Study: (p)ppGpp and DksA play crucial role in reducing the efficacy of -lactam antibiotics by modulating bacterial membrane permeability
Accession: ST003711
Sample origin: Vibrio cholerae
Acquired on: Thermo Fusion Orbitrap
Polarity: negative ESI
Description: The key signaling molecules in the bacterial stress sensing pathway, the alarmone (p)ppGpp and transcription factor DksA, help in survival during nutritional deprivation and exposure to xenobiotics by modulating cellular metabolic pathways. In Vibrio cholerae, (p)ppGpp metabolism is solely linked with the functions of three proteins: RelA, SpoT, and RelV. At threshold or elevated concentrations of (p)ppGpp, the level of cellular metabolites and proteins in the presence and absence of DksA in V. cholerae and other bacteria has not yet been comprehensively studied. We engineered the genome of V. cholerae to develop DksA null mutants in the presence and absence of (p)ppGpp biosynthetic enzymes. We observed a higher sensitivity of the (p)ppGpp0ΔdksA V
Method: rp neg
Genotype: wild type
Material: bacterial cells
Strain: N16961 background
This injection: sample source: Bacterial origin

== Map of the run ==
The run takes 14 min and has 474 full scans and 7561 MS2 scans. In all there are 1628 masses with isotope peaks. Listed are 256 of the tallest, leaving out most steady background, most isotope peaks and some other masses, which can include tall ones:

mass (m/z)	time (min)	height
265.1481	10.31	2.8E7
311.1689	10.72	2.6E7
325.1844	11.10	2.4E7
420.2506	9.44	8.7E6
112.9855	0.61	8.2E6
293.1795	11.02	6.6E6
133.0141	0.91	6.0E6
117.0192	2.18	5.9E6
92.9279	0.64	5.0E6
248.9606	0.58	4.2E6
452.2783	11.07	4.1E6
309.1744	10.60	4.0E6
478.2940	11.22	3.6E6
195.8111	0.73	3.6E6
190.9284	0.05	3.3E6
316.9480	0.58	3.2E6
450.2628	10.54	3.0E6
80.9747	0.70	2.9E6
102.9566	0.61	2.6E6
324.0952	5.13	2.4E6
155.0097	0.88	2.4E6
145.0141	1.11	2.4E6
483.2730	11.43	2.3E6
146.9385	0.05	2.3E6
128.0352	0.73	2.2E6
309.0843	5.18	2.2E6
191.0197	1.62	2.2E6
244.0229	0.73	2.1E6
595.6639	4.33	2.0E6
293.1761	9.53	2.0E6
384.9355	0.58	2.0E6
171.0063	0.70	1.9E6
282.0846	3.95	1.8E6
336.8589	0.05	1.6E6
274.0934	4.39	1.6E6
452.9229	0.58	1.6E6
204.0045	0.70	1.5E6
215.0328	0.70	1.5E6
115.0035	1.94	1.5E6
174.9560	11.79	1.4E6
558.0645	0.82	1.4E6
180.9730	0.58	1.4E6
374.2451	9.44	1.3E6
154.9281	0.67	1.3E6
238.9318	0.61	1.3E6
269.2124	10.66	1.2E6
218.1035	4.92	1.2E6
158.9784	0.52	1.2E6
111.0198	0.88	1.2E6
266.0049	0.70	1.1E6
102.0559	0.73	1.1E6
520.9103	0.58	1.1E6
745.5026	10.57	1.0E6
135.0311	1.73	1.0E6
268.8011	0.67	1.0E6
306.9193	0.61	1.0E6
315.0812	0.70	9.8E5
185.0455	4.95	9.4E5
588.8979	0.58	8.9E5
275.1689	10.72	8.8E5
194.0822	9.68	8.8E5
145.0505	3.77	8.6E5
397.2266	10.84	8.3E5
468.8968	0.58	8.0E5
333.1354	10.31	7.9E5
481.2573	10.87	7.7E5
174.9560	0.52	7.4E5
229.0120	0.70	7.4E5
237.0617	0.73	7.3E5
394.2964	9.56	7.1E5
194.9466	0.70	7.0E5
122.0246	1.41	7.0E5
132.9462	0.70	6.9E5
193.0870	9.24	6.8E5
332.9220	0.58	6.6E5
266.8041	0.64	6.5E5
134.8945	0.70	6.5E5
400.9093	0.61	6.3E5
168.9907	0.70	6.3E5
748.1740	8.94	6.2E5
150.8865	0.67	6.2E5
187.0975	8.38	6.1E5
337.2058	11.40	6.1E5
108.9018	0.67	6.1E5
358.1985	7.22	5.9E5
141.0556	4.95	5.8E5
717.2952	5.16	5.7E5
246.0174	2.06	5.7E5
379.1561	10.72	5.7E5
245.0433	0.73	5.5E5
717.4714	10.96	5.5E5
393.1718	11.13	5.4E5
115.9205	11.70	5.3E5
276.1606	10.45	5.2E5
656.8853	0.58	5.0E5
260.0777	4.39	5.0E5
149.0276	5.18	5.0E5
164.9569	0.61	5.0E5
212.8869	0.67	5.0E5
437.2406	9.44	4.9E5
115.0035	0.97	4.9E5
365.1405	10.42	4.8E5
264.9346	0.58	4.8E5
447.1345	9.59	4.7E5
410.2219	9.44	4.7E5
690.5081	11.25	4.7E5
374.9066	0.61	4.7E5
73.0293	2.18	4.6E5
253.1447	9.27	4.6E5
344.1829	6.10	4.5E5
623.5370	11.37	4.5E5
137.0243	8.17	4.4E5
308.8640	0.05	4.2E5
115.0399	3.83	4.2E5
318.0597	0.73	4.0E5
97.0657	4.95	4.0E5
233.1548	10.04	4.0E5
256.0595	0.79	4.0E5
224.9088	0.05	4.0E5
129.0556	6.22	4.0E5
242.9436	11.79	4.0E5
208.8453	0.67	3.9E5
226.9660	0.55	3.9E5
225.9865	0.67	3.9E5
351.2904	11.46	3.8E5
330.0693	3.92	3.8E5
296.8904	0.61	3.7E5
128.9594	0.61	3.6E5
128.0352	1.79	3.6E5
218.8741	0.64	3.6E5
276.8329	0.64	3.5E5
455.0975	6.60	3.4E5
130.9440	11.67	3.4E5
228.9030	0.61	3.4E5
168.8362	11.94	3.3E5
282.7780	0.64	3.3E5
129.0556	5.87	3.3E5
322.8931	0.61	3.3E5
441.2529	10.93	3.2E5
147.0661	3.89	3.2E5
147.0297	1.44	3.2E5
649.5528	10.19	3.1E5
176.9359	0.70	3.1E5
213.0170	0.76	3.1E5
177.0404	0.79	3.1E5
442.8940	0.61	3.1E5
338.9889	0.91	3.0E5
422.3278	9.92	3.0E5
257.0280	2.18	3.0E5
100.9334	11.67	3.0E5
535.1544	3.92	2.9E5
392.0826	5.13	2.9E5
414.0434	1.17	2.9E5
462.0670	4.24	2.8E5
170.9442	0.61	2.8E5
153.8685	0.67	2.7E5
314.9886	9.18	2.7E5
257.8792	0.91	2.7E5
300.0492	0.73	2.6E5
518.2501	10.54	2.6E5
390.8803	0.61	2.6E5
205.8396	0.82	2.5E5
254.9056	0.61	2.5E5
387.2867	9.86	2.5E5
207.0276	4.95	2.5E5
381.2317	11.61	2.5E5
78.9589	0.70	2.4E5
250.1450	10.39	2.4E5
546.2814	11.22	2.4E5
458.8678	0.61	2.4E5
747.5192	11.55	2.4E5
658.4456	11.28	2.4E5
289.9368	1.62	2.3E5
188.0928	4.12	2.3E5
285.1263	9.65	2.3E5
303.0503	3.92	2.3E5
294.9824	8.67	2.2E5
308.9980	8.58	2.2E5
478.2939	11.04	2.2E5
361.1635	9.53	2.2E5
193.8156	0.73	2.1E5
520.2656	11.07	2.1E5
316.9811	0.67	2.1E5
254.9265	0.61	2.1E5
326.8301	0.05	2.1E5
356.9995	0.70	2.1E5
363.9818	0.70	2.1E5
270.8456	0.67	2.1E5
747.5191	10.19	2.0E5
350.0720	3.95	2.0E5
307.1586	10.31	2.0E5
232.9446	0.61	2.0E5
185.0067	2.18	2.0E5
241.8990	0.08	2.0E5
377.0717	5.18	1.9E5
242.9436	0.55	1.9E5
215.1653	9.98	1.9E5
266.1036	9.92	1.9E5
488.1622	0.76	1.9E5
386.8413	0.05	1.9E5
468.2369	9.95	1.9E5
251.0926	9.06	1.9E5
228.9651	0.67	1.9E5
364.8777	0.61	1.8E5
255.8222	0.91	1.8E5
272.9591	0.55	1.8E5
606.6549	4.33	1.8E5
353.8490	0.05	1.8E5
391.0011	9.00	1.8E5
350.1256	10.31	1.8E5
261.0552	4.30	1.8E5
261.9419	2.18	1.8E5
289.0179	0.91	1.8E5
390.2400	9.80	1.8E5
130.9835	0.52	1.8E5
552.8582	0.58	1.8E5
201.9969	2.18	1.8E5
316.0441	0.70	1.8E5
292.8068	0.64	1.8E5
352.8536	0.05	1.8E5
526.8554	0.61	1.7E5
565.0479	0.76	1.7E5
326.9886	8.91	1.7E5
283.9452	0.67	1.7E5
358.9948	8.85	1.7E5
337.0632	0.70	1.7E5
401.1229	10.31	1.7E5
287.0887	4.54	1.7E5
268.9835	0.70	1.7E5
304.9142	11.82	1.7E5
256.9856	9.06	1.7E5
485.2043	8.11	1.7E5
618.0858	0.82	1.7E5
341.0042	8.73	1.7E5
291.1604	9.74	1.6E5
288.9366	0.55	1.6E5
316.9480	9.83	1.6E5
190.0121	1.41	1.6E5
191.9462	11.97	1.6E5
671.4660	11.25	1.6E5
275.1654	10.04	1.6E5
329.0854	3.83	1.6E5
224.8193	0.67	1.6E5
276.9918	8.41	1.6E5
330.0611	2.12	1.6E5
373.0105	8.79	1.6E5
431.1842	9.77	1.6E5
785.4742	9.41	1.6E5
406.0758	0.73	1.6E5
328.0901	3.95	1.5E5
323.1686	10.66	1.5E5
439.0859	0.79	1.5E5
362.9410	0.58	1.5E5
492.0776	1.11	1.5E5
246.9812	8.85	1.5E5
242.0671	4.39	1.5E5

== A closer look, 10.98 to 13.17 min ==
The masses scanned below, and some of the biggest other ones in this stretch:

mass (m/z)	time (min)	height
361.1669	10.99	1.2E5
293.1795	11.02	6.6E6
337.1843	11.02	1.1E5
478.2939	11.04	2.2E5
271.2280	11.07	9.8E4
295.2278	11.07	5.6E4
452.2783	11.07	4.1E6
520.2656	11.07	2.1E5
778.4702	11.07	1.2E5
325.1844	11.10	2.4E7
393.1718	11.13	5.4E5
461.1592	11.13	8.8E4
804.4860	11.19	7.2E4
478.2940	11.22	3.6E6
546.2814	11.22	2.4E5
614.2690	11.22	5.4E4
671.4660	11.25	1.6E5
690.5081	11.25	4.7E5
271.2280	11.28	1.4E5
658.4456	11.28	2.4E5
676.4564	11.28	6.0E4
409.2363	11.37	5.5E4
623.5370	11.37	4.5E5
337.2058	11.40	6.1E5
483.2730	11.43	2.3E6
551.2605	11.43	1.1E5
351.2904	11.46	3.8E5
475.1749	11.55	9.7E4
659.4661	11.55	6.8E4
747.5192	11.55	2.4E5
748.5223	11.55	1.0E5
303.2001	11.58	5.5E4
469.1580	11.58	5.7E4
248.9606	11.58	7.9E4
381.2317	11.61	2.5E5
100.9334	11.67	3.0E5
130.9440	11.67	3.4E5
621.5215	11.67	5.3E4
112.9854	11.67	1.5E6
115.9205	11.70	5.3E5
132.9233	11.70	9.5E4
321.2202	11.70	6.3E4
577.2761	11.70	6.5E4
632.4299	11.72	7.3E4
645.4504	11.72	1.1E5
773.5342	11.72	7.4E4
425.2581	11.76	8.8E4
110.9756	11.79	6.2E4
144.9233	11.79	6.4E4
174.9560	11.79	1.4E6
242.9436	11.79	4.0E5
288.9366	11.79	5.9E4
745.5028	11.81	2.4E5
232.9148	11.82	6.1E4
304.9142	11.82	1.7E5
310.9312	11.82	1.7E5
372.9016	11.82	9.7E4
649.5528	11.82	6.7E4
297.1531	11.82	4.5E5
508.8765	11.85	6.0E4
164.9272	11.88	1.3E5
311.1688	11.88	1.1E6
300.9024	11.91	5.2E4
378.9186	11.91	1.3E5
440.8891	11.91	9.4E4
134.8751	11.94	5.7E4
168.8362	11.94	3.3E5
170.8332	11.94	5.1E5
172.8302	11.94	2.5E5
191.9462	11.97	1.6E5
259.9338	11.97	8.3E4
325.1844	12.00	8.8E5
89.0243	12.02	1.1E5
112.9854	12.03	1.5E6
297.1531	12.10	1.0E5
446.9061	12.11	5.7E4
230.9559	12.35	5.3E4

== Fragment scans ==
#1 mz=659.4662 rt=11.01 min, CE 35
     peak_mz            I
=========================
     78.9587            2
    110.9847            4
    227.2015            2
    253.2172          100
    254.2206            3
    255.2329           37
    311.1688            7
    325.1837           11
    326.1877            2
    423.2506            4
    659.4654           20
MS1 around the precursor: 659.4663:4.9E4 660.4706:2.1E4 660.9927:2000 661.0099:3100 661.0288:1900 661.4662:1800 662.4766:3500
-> Ion C36H68O8P-, likely [M-H]- of C36H69O8P; structure open.
Candidates for C36H69O8P [M-H]-, with the chance of each:
CCCCC=CCCCCCCCCCC(=O)OC(COC(=O)CCCCCCCCCCCCCCC)COP(=O)(O)OC (29%)
other (71%)
Peak assignments:
110.9847 CH4O4P-
253.2172 C16H29O2-
255.2329 C16H31O2-
659.4654 C36H68O8P- (precursor)

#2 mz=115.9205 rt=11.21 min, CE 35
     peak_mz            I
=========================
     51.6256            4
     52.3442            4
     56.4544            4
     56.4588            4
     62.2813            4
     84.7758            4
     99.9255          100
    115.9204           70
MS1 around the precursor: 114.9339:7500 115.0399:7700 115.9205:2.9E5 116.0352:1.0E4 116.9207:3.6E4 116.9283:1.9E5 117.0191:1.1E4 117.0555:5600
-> Likely inorganic or metal-containing ion. A better scan would help confirm this.

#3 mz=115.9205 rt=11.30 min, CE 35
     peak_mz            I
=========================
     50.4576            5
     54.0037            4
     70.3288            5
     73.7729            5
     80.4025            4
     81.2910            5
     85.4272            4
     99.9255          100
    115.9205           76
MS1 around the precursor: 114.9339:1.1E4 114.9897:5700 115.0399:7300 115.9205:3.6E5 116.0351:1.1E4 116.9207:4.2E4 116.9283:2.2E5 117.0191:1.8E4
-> Likely inorganic or metal-containing ion. A better scan would help confirm this.

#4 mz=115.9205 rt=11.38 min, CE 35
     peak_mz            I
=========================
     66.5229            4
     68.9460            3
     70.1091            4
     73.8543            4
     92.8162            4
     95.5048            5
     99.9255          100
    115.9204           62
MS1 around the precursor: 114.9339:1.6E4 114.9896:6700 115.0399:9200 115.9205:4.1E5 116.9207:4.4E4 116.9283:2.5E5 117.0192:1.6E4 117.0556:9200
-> Likely inorganic or metal-containing ion. A better scan would help confirm this.

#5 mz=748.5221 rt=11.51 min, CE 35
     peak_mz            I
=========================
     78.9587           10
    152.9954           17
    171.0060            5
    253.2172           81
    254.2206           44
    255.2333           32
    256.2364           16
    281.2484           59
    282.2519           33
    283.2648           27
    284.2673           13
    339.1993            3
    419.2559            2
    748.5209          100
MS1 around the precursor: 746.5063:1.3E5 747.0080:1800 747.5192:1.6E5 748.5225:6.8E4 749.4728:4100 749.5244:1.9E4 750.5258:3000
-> Best ion formula, uncertain: C40H76O10P-.

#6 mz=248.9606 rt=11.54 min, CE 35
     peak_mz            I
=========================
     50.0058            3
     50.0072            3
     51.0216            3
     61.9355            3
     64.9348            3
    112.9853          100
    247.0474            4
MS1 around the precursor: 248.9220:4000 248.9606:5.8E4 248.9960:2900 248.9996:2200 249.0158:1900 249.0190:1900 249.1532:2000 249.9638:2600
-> Likely inorganic or metal-containing ion.

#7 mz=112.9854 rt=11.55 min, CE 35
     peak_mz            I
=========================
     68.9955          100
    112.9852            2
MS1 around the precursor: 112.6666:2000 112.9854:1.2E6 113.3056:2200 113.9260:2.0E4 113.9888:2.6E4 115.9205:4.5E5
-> [M-H]- of C2HF3O2, probably Trifluoroacetic acid, O=C(O)C(F)(F)F.
Candidates for C2HF3O2 [M-H]-, with the chance of each:
Trifluoroacetic acid, O=C(O)C(F)(F)F (81%)
other (19%)
Peak assignments:
68.9955 CF3- loss of CO2
112.9852 C2F3O2- (precursor)

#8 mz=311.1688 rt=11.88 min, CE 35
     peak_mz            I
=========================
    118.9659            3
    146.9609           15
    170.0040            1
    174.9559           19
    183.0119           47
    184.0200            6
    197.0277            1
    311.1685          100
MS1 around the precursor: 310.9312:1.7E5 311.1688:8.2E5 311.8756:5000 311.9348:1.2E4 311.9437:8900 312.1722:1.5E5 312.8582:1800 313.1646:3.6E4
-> Ion C17H27O3S-, likely [M-H]- of C17H28O3S; structure open.
Candidates for C17H28O3S [M-H]-, with the chance of each:
4-undecan-3-ylbenzenesulfonic acid, CCCCCCCCC(CC)c1ccc(S(=O)(=O)O)cc1 (12%)
4-undecan-6-ylbenzenesulfonic acid, CCCCCC(CCCCC)c1ccc(S(=O)(=O)O)cc1 (11%)
4-undecan-2-ylbenzenesulfonic acid, CCCCCCCCCC(C)c1ccc(S(=O)(=O)O)cc1 (6%)
C11-LAS, CCCCCCC(CCCC)c1ccc(S(=O)(=O)O)cc1 (5%)
other (66%)
Peak assignments:
183.0119 C8H7O3S- loss of C9H20
184.0200 C8H8O3S-•
311.1685 C17H27O3S- (precursor)

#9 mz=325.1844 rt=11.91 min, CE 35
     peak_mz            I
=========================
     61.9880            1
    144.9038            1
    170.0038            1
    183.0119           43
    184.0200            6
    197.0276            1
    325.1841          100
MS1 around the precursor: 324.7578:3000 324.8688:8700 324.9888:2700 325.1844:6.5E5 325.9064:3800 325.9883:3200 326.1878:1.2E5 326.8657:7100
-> Ion C18H29O3S-, likely [M-H]- of C18H30O3S; structure open.
Candidates for C18H30O3S [M-H]-, with the chance of each:
4-dodecan-3-ylbenzenesulfonic acid, CCCCCCCCCC(CC)c1ccc(S(=O)(=O)O)cc1 (9%)
4-dodecan-6-ylbenzenesulfonic acid, CCCCCCC(CCCCC)c1ccc(S(=O)(=O)O)cc1 (9%)
4-dodecan-2-ylbenzenesulfonic acid, CCCCCCCCCCC(C)c1ccc(S(=O)(=O)O)cc1 (6%)
Dodecylbenzenesulfonic acid, CCCCCCCCCCCCc1ccc(S(=O)(=O)O)cc1 (5%)
other (71%)
Peak assignments:
183.0119 C8H7O3S- loss of C10H22
184.0200 C8H8O3S-•
325.1841 C18H29O3S- (precursor)

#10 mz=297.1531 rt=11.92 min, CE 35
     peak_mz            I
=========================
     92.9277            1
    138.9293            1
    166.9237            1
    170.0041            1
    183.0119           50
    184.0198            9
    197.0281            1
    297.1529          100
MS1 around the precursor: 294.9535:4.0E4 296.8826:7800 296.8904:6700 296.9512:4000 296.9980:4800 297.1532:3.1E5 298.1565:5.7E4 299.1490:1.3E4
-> Ion C16H25O3S-, likely [M-H]- of C16H26O3S; structure open.
Candidates for C16H26O3S [M-H]-, with the chance of each:
4-decan-3-ylbenzenesulfonic acid, CCCCCCCC(CC)c1ccc(S(=O)(=O)O)cc1 (19%)
4-decan-2-ylbenzenesulfonic acid, CCCCCCCCC(C)c1ccc(S(=O)(=O)O)cc1 (7%)
4-decylbenzenesulfonic acid, CCCCCCCCCCc1ccc(S(=O)(=O)O)cc1 (5%)
4-decan-5-ylbenzenesulfonic acid, CCCCCC(CCCC)c1ccc(S(=O)(=O)O)cc1 (4%)
C10-LAS, CCCCCCC(CCC)c1ccc(S(=O)(=O)O)cc1 (4%)
other (61%)
Peak assignments:
183.0119 C8H7O3S- loss of C8H18
184.0198 C8H8O3S-•
297.1529 C16H25O3S- (precursor)

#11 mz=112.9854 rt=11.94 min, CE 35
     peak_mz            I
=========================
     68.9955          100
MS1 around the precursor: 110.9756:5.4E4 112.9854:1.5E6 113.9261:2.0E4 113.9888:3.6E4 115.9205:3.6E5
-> [M-H]- of C2HF3O2, probably Trifluoroacetic acid, O=C(O)C(F)(F)F. Likely class: Carboxylic acids and derivatives. A better scan would help confirm this.
Candidates for C2HF3O2 [M-H]-, with the chance of each:
Trifluoroacetic acid, O=C(O)C(F)(F)F (77%)
other (23%)
Peak assignments:
68.9955 CF3- loss of CO2

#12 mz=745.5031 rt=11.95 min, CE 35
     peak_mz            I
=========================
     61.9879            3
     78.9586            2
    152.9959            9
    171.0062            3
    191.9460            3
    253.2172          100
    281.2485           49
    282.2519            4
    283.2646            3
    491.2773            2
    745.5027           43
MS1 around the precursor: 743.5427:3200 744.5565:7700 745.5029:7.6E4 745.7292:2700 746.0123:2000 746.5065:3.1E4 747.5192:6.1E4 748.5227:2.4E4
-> Level 3: PG 16:1_18:1 | C40H75O10P | [M-H]-.
Peak assignments:
152.9959 C3H6O5P-
253.2172 C16H29O2-
281.2485 C18H33O2-
745.5027 C40H74O10P- (precursor)

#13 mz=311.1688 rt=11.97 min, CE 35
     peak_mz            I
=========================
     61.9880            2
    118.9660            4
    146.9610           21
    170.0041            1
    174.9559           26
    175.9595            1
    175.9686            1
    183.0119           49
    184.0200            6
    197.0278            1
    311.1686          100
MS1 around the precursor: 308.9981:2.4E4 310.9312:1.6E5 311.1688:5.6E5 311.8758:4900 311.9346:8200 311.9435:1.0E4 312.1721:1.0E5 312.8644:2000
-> Ion C17H27O3S-, likely [M-H]- of C17H28O3S; structure open. Likely class: Benzene and substituted derivatives.
Candidates for C17H28O3S [M-H]-, with the chance of each:
4-undecan-3-ylbenzenesulfonic acid, CCCCCCCCC(CC)c1ccc(S(=O)(=O)O)cc1 (12%)
4-undecan-6-ylbenzenesulfonic acid, CCCCCC(CCCCC)c1ccc(S(=O)(=O)O)cc1 (11%)
4-undecan-2-ylbenzenesulfonic acid, CCCCCCCCCC(C)c1ccc(S(=O)(=O)O)cc1 (6%)
C11-LAS, CCCCCCC(CCCC)c1ccc(S(=O)(=O)O)cc1 (5%)
other (66%)
Peak assignments:
183.0119 C8H7O3S- loss of C9H20
184.0200 C8H8O3S-•
311.1686 C17H27O3S- (precursor)

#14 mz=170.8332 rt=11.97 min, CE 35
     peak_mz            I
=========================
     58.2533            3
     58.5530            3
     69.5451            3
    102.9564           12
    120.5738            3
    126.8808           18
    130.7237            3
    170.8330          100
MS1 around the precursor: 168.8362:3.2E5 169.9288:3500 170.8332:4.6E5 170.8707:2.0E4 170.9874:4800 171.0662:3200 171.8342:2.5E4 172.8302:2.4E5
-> Likely inorganic or metal-containing ion. A better scan would help confirm this.

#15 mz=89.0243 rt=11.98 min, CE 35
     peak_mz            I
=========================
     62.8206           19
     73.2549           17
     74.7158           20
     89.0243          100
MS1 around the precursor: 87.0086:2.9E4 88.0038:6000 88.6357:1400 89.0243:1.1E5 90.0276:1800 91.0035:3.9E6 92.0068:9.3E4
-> Best ion formula, uncertain: C3H5O3-. Possibly formed in the source.

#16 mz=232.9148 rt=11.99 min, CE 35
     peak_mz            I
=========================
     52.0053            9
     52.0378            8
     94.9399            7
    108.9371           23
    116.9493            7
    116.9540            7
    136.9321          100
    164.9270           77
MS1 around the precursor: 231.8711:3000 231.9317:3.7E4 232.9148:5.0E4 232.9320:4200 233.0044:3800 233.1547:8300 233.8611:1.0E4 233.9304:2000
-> Likely inorganic or metal-containing ion.

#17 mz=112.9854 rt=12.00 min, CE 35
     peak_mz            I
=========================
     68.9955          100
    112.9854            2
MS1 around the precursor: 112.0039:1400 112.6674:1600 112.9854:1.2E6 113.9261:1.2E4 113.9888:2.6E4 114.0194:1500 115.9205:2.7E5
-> [M-H]- of C2HF3O2, probably Trifluoroacetic acid, O=C(O)C(F)(F)F. A better scan would help confirm this.
Candidates for C2HF3O2 [M-H]-, with the chance of each:
Trifluoroacetic acid, O=C(O)C(F)(F)F (77%)
other (23%)
Peak assignments:
68.9955 CF3- loss of CO2
112.9854 C2F3O2- (precursor)

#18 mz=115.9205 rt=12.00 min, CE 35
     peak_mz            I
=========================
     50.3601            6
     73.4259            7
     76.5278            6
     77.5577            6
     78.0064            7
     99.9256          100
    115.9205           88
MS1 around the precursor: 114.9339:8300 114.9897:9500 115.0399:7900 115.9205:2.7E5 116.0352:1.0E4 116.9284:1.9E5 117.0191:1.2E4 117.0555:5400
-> Likely inorganic or metal-containing ion. A better scan would help confirm this.

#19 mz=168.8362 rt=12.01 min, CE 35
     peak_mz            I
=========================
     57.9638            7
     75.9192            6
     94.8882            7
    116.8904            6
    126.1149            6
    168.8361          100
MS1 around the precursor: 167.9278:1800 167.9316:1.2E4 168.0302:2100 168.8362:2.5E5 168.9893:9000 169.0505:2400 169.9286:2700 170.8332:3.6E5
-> Likely inorganic or metal-containing ion.

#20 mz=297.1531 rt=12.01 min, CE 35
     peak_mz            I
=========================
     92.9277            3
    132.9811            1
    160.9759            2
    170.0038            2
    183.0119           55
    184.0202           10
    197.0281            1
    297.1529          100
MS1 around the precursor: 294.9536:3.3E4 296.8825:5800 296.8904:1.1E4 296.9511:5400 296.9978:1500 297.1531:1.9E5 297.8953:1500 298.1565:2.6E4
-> Ion C16H25O3S-, likely [M-H]- of C16H26O3S; structure open. Likely class: Benzene and substituted derivatives.
Candidates for C16H26O3S [M-H]-, with the chance of each:
4-decan-3-ylbenzenesulfonic acid, CCCCCCCC(CC)c1ccc(S(=O)(=O)O)cc1 (19%)
4-decan-2-ylbenzenesulfonic acid, CCCCCCCCC(C)c1ccc(S(=O)(=O)O)cc1 (7%)
4-decylbenzenesulfonic acid, CCCCCCCCCCc1ccc(S(=O)(=O)O)cc1 (5%)
4-decan-5-ylbenzenesulfonic acid, CCCCCC(CCCC)c1ccc(S(=O)(=O)O)cc1 (4%)
C10-LAS, CCCCCCC(CCC)c1ccc(S(=O)(=O)O)cc1 (4%)
other (61%)
Peak assignments:
183.0119 C8H7O3S- loss of C8H18
184.0202 C8H8O3S-•
297.1529 C16H25O3S- (precursor)

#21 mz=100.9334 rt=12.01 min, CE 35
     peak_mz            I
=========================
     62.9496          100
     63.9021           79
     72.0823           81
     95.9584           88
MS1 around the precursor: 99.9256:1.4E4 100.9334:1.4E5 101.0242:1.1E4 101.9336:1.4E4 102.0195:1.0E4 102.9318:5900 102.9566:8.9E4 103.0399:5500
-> Likely inorganic or metal-containing ion.

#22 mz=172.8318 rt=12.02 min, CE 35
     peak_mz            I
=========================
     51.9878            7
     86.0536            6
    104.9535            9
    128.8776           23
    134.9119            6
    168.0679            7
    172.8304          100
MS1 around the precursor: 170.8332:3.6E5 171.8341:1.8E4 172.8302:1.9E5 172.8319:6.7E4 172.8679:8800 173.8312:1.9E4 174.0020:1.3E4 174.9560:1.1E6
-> Likely inorganic or metal-containing ion.

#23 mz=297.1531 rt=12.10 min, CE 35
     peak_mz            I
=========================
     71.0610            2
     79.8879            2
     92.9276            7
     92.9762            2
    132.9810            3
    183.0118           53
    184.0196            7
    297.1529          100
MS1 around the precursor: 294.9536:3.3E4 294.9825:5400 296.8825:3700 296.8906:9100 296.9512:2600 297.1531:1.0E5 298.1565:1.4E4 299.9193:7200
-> Ion C16H25O3S-, likely [M-H]- of C16H26O3S; structure open. Likely class: Benzene and substituted derivatives.
Candidates for C16H26O3S [M-H]-, with the chance of each:
4-decan-3-ylbenzenesulfonic acid, CCCCCCCC(CC)c1ccc(S(=O)(=O)O)cc1 (18%)
4-decan-2-ylbenzenesulfonic acid, CCCCCCCCC(C)c1ccc(S(=O)(=O)O)cc1 (7%)
4-decylbenzenesulfonic acid, CCCCCCCCCCc1ccc(S(=O)(=O)O)cc1 (5%)
4-decan-5-ylbenzenesulfonic acid, CCCCCC(CCCC)c1ccc(S(=O)(=O)O)cc1 (4%)
C10-LAS, CCCCCCC(CCC)c1ccc(S(=O)(=O)O)cc1 (4%)
other (62%)
Peak assignments:
183.0118 C8H7O3S- loss of C8H18
184.0196 C8H8O3S-•
297.1529 C16H25O3S- (precursor)

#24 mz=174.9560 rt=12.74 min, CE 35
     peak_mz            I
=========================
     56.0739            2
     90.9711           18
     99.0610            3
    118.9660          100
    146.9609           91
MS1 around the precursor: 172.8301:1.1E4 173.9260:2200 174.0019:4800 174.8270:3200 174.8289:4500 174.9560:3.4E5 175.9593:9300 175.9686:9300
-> Probably not a sample metabolite as such: calcium adduct ion, CaC3H3O6-.

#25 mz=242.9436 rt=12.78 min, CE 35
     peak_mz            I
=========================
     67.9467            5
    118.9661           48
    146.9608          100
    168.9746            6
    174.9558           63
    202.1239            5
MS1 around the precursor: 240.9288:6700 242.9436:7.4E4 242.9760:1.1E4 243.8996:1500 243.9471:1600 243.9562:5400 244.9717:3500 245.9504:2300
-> Likely inorganic or metal-containing ion. A better scan would help confirm this.

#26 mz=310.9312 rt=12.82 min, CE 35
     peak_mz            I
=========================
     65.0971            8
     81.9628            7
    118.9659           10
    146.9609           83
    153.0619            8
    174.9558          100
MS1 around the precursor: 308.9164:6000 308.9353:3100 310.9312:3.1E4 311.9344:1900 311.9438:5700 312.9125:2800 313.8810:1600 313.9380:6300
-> Likely inorganic or metal-containing ion.

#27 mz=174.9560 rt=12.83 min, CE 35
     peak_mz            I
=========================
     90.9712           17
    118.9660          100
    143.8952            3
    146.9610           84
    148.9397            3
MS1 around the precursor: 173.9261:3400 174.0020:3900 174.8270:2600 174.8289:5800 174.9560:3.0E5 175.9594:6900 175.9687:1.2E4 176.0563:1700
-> Probably not a sample metabolite as such: calcium adduct ion, CaC3H3O6-.

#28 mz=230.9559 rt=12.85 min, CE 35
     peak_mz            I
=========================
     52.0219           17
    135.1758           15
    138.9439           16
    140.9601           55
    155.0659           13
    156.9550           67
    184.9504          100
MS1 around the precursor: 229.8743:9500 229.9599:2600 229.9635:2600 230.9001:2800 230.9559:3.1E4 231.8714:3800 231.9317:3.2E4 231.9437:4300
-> Likely inorganic or metal-containing ion. A better scan would help confirm this.

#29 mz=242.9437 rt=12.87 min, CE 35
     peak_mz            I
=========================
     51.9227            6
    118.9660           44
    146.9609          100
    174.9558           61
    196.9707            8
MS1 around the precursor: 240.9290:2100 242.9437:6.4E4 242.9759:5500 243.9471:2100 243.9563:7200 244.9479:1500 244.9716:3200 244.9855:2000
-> Likely inorganic or metal-containing ion. A better scan would help confirm this.

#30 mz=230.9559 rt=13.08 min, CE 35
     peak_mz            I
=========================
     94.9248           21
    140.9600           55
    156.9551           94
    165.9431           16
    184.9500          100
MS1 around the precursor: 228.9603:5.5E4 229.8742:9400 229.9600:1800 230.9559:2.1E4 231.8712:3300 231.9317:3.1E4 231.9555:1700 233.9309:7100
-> Likely inorganic or metal-containing ion. A better scan would help confirm this.

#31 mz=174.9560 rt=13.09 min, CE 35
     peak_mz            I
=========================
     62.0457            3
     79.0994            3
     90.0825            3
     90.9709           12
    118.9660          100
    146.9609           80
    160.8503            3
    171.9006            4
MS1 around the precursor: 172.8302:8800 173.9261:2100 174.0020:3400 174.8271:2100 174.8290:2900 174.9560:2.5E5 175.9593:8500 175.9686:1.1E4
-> Probably not a sample metabolite as such: calcium adduct ion, CaC3H3O6-.

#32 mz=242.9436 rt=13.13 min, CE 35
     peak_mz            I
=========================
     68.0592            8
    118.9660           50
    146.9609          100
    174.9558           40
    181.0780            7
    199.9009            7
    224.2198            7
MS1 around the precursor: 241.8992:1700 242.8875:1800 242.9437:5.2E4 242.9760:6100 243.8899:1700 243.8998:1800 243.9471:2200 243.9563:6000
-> Likely inorganic or metal-containing ion.

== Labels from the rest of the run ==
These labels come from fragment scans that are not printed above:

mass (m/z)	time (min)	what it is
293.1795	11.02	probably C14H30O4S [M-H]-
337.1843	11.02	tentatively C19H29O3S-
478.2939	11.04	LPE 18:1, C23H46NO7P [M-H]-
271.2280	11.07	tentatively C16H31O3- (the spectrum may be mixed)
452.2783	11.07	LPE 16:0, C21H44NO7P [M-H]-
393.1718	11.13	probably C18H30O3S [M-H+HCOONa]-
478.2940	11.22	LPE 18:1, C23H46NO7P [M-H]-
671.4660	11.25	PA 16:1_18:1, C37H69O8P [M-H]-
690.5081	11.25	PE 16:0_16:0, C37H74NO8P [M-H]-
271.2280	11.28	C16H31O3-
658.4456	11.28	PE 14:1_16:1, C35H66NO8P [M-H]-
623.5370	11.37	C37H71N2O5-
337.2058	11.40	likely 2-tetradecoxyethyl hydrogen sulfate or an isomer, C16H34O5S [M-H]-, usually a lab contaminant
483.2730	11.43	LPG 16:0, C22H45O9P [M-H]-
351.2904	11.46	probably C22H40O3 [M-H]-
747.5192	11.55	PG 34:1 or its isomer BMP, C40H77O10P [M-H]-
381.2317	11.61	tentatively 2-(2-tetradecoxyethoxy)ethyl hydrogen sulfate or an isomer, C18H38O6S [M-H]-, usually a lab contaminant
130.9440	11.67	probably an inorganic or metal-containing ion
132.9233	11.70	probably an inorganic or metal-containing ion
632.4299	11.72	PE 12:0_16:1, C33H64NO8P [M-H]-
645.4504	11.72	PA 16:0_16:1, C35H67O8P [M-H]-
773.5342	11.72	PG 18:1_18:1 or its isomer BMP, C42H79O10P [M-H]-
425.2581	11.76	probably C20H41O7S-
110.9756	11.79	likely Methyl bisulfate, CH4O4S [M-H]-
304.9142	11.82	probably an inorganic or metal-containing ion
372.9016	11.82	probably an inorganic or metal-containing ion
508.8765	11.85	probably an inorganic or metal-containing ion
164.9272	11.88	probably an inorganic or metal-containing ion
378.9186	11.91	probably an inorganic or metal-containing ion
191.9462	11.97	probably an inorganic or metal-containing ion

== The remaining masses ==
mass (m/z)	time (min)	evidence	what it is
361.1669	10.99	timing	probably [M-H+HCOONa]- of the molecule that gives 293.1795 (C14H30O4S)
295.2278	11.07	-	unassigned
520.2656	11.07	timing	probably [M-H+HCOONa]- of the molecule that gives 452.2783 (LPE 16:0)
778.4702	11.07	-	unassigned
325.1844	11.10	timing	probably [M-H]- of the molecule that gives 393.1718 (C18H30O3S)
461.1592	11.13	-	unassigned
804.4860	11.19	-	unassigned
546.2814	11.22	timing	probably [M-H+HCOONa]- of the molecule that gives 478.2940 (LPE 18:1)
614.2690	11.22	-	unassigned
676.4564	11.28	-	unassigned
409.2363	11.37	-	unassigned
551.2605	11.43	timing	probably [M-H+HCOONa]- of the molecule that gives 483.2730 (LPG 16:0)
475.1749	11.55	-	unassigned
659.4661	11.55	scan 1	probably C36H69O8P [M-H]-
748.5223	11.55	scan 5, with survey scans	probably an isotope peak of 747.5192
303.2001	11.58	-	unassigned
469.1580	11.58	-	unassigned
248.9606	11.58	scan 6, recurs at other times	probably an inorganic or metal-containing ion (perhaps background, or a peak's tail)
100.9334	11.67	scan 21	probably an inorganic or metal-containing ion
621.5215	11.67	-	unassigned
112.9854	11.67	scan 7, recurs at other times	likely Trifluoroacetic acid, C2HF3O2 [M-H]-, usually a lab contaminant (perhaps background, or a peak's tail)
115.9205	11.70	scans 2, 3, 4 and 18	probably an inorganic or metal-containing ion
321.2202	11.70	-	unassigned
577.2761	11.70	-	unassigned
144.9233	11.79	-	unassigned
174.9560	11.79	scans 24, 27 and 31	probably a calcium adduct ion
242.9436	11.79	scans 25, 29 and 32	probably an inorganic or metal-containing ion
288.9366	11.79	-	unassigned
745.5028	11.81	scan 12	PG 16:1_18:1 or its isomer BMP, C40H75O10P [M-H]-
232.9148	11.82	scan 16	probably an inorganic or metal-containing ion
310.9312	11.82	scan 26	probably an inorganic or metal-containing ion
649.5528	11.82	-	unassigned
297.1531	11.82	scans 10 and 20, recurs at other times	probably C16H26O3S [M-H]- (perhaps background, or a peak's tail)
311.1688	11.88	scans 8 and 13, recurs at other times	probably C17H28O3S [M-H]- (perhaps background, or a peak's tail)
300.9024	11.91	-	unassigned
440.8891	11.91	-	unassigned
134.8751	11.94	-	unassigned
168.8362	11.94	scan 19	probably an inorganic or metal-containing ion
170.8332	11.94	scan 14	probably an inorganic or metal-containing ion
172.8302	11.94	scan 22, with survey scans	probably an isotope peak of 170.8332
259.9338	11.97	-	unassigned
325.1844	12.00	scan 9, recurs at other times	probably C18H30O3S [M-H]- (perhaps background, or a peak's tail)
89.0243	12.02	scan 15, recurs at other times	tentatively C3H5O3- (perhaps background, or a peak's tail)
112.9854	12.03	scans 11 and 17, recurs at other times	likely Trifluoroacetic acid, C2HF3O2 [M-H]-, usually a lab contaminant (perhaps background, or a peak's tail)
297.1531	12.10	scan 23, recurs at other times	probably C16H26O3S [M-H]- (perhaps background, or a peak's tail)
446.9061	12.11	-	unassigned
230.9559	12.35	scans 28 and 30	probably an inorganic or metal-containing ion

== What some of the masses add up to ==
- At 11.02 min, 2 masses probably come from one molecule, C14H30O4S: 293.1795 [M-H]- and 361.1669 [M-H+HCOONa]-.
- At 11.07 min, 2 masses probably come from one molecule, LPE 16:0 (C21H44NO7P): 452.2783 [M-H]- and 520.2656 [M-H+HCOONa]-.
- At 11.13 min, 2 masses probably come from one molecule, C18H30O3S: 393.1718 [M-H+HCOONa]- and 325.1844 [M-H]-.
- At 11.22 min, 2 masses probably come from one molecule, LPE 18:1 (C23H46NO7P): 478.2940 [M-H]- and 546.2814 [M-H+HCOONa]-.
- At 11.43 min, 2 masses probably come from one molecule, LPG 16:0 (C22H45O9P): 483.2730 [M-H]- and 551.2605 [M-H+HCOONa]-.